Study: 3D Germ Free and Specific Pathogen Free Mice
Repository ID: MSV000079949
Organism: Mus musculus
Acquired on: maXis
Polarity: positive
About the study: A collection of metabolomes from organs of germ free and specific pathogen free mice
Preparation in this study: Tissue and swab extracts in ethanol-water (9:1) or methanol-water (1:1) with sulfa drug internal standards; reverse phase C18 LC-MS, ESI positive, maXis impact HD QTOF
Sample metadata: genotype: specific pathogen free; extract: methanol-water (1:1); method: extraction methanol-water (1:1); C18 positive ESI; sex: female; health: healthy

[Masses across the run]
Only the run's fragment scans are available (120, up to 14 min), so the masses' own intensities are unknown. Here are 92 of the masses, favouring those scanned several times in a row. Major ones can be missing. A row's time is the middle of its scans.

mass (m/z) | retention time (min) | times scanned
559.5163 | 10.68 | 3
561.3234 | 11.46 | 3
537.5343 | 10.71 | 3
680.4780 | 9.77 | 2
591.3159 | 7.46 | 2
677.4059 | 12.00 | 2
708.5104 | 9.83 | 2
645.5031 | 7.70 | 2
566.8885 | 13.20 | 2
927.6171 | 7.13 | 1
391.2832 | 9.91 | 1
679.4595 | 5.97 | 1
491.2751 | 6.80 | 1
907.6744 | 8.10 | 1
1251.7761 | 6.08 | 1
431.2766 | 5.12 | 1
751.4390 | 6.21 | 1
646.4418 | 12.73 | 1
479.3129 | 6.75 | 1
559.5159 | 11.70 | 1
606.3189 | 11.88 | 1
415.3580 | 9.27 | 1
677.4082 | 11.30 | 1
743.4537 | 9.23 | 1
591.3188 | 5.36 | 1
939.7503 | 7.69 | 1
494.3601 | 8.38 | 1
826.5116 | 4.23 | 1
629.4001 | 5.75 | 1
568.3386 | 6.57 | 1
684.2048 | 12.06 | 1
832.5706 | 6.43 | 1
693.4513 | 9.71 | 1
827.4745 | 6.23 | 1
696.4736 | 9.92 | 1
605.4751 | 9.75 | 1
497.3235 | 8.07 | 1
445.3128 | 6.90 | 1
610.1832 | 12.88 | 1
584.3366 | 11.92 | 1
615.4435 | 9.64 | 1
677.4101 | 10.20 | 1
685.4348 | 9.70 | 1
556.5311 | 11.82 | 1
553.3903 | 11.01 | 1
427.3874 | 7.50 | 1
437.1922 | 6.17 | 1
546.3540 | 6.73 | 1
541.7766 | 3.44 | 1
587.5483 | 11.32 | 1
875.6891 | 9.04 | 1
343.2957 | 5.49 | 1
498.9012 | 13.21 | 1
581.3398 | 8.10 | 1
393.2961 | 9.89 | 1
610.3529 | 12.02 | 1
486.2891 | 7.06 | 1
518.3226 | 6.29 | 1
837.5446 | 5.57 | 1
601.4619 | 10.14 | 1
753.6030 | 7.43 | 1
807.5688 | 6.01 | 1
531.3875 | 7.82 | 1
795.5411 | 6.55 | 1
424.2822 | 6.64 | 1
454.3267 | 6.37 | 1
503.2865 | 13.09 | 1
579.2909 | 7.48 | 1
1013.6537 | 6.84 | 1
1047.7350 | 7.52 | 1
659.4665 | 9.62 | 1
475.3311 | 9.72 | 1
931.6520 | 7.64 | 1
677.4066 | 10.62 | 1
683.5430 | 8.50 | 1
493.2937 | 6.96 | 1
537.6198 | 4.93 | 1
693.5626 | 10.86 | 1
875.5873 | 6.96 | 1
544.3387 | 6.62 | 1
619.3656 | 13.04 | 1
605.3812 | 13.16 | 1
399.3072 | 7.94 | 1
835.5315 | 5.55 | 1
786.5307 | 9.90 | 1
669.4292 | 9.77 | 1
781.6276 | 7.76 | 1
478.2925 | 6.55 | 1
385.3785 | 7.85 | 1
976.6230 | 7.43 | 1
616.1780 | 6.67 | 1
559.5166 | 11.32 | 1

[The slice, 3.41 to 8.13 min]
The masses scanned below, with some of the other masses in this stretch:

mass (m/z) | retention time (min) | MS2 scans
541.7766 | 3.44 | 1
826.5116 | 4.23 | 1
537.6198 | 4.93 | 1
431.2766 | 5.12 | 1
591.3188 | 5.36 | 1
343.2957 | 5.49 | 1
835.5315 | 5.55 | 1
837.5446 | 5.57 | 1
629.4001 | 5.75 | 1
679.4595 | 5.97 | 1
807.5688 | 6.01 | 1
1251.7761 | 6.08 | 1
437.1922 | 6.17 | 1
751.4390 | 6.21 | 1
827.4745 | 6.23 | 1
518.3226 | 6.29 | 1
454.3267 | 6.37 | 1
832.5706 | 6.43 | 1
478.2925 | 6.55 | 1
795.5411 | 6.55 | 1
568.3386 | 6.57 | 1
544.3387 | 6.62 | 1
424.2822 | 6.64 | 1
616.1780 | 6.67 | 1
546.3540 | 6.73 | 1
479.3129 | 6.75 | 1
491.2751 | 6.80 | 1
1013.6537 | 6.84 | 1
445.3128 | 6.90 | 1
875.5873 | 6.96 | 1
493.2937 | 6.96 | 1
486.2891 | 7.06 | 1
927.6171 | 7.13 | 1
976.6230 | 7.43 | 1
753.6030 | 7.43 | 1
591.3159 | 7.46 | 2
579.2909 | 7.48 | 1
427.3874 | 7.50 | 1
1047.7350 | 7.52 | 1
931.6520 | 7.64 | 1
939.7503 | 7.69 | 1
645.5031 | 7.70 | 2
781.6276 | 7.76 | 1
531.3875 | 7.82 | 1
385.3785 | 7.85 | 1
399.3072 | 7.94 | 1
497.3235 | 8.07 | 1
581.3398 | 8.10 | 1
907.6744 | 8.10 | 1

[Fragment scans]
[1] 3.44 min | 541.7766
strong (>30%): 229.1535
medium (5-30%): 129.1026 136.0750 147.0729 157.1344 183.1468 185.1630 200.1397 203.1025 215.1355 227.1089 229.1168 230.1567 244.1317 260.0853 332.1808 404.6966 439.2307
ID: Fragments with one fitting formula: 157.1344 C8H17N2O+, 129.1026 C6H13N2O+. No confident formula. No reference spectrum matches.

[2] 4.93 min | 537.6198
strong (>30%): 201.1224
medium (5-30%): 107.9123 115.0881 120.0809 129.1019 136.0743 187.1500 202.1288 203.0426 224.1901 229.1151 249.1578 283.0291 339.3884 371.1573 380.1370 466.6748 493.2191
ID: Fragments with one fitting formula: 120.0809 C8H10N+. No confident formula. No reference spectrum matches.

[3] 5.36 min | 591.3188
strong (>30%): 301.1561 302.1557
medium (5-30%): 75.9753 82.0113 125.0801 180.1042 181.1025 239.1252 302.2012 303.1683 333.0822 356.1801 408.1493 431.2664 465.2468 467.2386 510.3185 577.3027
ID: No confident formula. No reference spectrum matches.

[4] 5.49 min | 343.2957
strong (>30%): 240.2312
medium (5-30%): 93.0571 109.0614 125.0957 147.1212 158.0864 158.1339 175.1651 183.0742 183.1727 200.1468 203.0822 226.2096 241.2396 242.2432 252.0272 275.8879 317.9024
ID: Best ion formula, uncertain: C19H39N2O3+. (p = 0.89). Likely class: Carboxylic acids and derivatives.
Peaks:
- 93.0571 C6H7N+•
- 109.0614 C2H9N2O3+
- 125.0957 C8H13O+
- 240.2312 C15H30NO+

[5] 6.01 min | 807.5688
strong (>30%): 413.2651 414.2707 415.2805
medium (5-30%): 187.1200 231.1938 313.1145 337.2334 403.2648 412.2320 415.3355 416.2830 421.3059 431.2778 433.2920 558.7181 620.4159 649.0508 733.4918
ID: Best ion formula, uncertain: C48H80NaO8+. A better scan would help confirm this. (p = 0.81).
Peaks:
- 337.2334 C18H34NaO4+
- 413.2651 C24H38NaO4+
- 415.2805 C24H40NaO4+
- 421.3059 C27H42NaO2+
- 433.2920 C24H42NaO5+

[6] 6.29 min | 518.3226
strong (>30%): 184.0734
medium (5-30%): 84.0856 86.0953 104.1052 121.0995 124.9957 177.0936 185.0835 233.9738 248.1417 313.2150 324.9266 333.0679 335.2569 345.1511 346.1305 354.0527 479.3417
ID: Tentatively the lipid LPC 18:3 (C26H48NO7P, [M+H]+). (p = 0.58).
Peaks:
- 184.0734 C5H15NO4P+
- 185.0835 C12H11NO+•
- 248.1417 C11H23NO3P+
- 313.2150 C14H34O5P+
- 335.2569 C21H35O3+

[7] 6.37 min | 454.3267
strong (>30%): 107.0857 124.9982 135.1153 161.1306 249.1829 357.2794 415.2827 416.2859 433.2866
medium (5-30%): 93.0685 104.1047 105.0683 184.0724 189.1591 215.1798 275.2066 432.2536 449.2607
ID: Fragments with one fitting formula: 107.0857 C8H11+. No confident formula. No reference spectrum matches.

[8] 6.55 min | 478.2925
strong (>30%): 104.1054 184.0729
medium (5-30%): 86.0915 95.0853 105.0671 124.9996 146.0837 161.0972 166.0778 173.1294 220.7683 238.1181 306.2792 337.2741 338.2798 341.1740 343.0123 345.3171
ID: Best ion formula, uncertain: C23H45NO7P+. (p = 0.83). Likely class: Glycerophospholipids.
Peaks:
- 95.0853 C7H11+
- 124.9996 C2H6O4P+
- 184.0729 C5H15NO4P+
- 306.2792 C20H36NO+
- 337.2741 C21H37O3+
- 338.2798 C17H41NO3P+
- 341.1740 C14H30O7P+

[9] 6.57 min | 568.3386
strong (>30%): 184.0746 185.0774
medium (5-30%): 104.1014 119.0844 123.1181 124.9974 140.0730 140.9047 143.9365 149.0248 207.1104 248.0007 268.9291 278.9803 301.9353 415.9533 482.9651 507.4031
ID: The ion is C30H51NO7P+. A better scan would help confirm this.

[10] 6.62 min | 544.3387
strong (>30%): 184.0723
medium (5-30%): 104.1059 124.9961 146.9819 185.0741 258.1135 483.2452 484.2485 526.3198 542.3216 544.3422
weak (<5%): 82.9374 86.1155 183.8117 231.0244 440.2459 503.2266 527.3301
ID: Tentatively the lipid LPC 20:4 (C28H50NO7P, [M+H]+). (p = 0.69).
Peaks:
- 184.0723 C5H15NO4P+
- 258.1135 C15H16NO3+
- 544.3422 precursor

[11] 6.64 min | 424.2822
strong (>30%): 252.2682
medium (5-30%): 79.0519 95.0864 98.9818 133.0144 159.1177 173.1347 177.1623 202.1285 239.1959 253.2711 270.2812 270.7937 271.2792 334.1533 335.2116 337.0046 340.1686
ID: Best ion formula, uncertain: C20H43NO6P+. A better scan would help confirm this.

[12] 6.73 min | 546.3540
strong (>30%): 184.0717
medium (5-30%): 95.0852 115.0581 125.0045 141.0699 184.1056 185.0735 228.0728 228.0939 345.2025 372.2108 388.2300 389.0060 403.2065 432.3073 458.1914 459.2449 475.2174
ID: Likely formula C28H52NO7P ([M+H]+, ion C28H53NO7P+).

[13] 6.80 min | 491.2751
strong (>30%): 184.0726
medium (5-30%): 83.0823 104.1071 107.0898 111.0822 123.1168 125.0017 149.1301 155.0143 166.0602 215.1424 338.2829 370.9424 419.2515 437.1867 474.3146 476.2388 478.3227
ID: Fragments with one fitting formula: 123.1168 C9H15+, 104.1071 C5H14NO+. Often a marker: 104.1071 (choline); isomers are possible. No confident formula. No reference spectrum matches.

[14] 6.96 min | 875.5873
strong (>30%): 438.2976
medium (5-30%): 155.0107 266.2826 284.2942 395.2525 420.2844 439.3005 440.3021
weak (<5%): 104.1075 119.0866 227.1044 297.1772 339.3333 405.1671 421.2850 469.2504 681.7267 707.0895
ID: Tentatively the lipid LPE O-16:1 (C21H44NO6P, [2M+H]+). Another ion of the same compound would help confirm this. (p = 0.61).
Peaks:
- 104.1075 C5H14NO+
- 155.0107 C3H8O5P+
- 266.2826 C18H36N+
- 284.2942 C18H38NO+
- 395.2525 C21H35N2O5+

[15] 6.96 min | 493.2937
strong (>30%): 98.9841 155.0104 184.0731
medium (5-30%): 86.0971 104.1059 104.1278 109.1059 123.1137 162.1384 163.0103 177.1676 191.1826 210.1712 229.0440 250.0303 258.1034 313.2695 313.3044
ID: Fragments with one fitting formula: 86.0971 C5H12N+. No confident formula. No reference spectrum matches.

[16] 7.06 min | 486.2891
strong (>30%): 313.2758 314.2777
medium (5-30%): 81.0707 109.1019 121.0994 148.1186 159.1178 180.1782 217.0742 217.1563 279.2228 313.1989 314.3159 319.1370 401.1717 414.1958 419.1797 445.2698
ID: Best ion formula, uncertain: C22H46O9P+. What was isolated is the M+1 isotope of that ion.

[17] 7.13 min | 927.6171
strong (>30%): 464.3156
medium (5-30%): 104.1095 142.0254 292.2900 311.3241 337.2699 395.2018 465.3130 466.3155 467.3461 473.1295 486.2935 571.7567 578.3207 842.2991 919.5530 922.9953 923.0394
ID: Tentatively the lipid LPE O-18:2 (C23H46NO6P, [2M+H]+). Another ion of the same compound would help confirm this. (p = 0.59).
Peaks:
- 142.0254 C2H9NO4P+
- 337.2699 C16H37N2O5+

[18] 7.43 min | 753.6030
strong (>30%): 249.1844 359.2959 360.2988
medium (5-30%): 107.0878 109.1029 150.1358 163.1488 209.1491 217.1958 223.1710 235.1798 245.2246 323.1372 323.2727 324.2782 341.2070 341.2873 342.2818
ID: The ion is C48H81O6+.

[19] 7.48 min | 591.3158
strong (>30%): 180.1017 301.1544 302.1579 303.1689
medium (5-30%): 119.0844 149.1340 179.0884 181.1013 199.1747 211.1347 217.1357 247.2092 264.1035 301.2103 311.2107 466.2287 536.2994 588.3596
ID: Best ion formula, uncertain: C33H43N4O6+. A better scan would help confirm this. (p = 0.79).
Peaks:
- 180.1017 C10H14NO2+
- 181.1013 C14H13+
- 264.1035 C17H14NO2+
- 301.1544 C17H21N2O3+
- 301.2103 C15H29N2O4+
- 303.1689 C17H23N2O3+
- 311.2107 C20H27N2O+
- 536.2994 C32H42NO6+

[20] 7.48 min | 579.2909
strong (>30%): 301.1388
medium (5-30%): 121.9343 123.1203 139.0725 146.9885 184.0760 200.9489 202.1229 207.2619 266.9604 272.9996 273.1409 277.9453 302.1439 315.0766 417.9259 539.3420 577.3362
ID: Best ion formula, uncertain: C32H44NaO8+. A better scan would help confirm this. Some main peaks are unassigned, so the spectrum may be mixed.

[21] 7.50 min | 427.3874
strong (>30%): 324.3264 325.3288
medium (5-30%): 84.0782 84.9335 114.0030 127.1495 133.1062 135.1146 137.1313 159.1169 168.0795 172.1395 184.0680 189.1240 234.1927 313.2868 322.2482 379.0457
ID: Likely formula C25H50N2O3 ([M+H]+, ion C25H51N2O3+). A better scan would help confirm this. (p = 0.86).
Candidates for C25H50N2O3 [M+H]+, with the chance of each:
- carboxymethyl-dimethyl-[3-(octadecanoylamino)propyl]azanium, CCCCCCCCCCCCCCCCCC(=O)NCCC[N+](C)(C)CC(=O)[O-] 0.40
- CC(C)CCCCCCCCCCCCCCC(=O)NCCC[N+](C)(C)CC(=O)[O-] 0.05
- not listed 0.55
Peaks:
- 159.1169 C12H15+
- 189.1240 C8H17N2O3+
- 313.2868 C18H37N2O2+
- 324.3264 C21H42NO+

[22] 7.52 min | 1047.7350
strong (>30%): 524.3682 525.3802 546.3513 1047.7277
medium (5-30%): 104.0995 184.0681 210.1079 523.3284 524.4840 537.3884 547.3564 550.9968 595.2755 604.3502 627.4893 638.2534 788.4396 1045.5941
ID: The ion is C52H109N2O14P2+. A better scan would help confirm this. Some main peaks are unassigned, so the spectrum may be mixed.

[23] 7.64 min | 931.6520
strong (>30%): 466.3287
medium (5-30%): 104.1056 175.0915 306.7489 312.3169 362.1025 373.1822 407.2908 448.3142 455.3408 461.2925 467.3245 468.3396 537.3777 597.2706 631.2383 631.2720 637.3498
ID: Best ion formula, uncertain: C46H97N2O12P2+. A better scan would help confirm this. (p = 0.79).
Peaks:
- 637.3498 C27H59O12P2+

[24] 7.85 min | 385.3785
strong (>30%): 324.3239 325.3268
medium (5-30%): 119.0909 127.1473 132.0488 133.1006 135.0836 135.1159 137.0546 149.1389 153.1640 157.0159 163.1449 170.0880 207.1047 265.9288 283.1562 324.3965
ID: Best ion formula, uncertain: C23H49N2O2+. A better scan would help confirm this.

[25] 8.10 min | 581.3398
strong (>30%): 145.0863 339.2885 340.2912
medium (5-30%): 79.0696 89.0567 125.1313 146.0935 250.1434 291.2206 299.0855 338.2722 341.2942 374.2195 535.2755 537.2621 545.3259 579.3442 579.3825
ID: Fragments with one fitting formula: 145.0863 C7H13O3+. No confident formula. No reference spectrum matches.

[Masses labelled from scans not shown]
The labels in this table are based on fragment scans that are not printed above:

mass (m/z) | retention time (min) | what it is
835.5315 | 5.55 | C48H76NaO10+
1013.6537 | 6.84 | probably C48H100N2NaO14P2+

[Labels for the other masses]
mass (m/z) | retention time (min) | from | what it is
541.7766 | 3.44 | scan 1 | not assigned
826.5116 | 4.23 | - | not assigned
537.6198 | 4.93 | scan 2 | not assigned
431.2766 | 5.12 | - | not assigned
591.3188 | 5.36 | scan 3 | not assigned
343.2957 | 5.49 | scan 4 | tentatively C19H39N2O3+
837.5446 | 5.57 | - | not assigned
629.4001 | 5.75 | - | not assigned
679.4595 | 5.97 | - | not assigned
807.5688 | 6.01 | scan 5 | tentatively C48H80NaO8+
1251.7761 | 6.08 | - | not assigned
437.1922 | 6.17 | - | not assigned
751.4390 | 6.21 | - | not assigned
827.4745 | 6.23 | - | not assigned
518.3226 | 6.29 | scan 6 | tentatively LPC 18:3, C26H48NO7P [M+H]+
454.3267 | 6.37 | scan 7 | not assigned
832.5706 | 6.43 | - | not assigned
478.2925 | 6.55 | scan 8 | tentatively C23H45NO7P+
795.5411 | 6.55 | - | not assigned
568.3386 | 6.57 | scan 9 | probably C30H51NO7P+
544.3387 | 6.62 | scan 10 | tentatively LPC 20:4, C28H50NO7P [M+H]+
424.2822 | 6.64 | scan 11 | tentatively C20H43NO6P+
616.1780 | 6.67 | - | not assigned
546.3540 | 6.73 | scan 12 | probably C28H52NO7P [M+H]+
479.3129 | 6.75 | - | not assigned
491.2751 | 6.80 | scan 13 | not assigned
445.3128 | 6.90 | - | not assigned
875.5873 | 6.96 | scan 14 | tentatively LPE O-16:1, C21H44NO6P [2M+H]+
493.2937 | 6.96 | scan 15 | not assigned
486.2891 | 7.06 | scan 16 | perhaps an isotope peak of C22H46O9P+
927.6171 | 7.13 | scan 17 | tentatively LPE O-18:2, C23H46NO6P [2M+H]+
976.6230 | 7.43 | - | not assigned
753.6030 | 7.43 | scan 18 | probably C48H81O6+
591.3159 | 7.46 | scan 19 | tentatively C33H43N4O6+
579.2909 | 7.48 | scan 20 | tentatively C32H44NaO8+ (the spectrum may be mixed)
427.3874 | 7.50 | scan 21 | probably C25H50N2O3 [M+H]+
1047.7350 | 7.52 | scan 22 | probably C52H109N2O14P2+ (the spectrum may be mixed)
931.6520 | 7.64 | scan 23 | tentatively C46H97N2O12P2+
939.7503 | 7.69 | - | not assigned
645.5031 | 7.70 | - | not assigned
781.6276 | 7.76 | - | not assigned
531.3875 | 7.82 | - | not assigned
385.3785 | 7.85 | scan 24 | tentatively C23H49N2O2+
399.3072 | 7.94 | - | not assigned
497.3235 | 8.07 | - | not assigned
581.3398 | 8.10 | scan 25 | not assigned
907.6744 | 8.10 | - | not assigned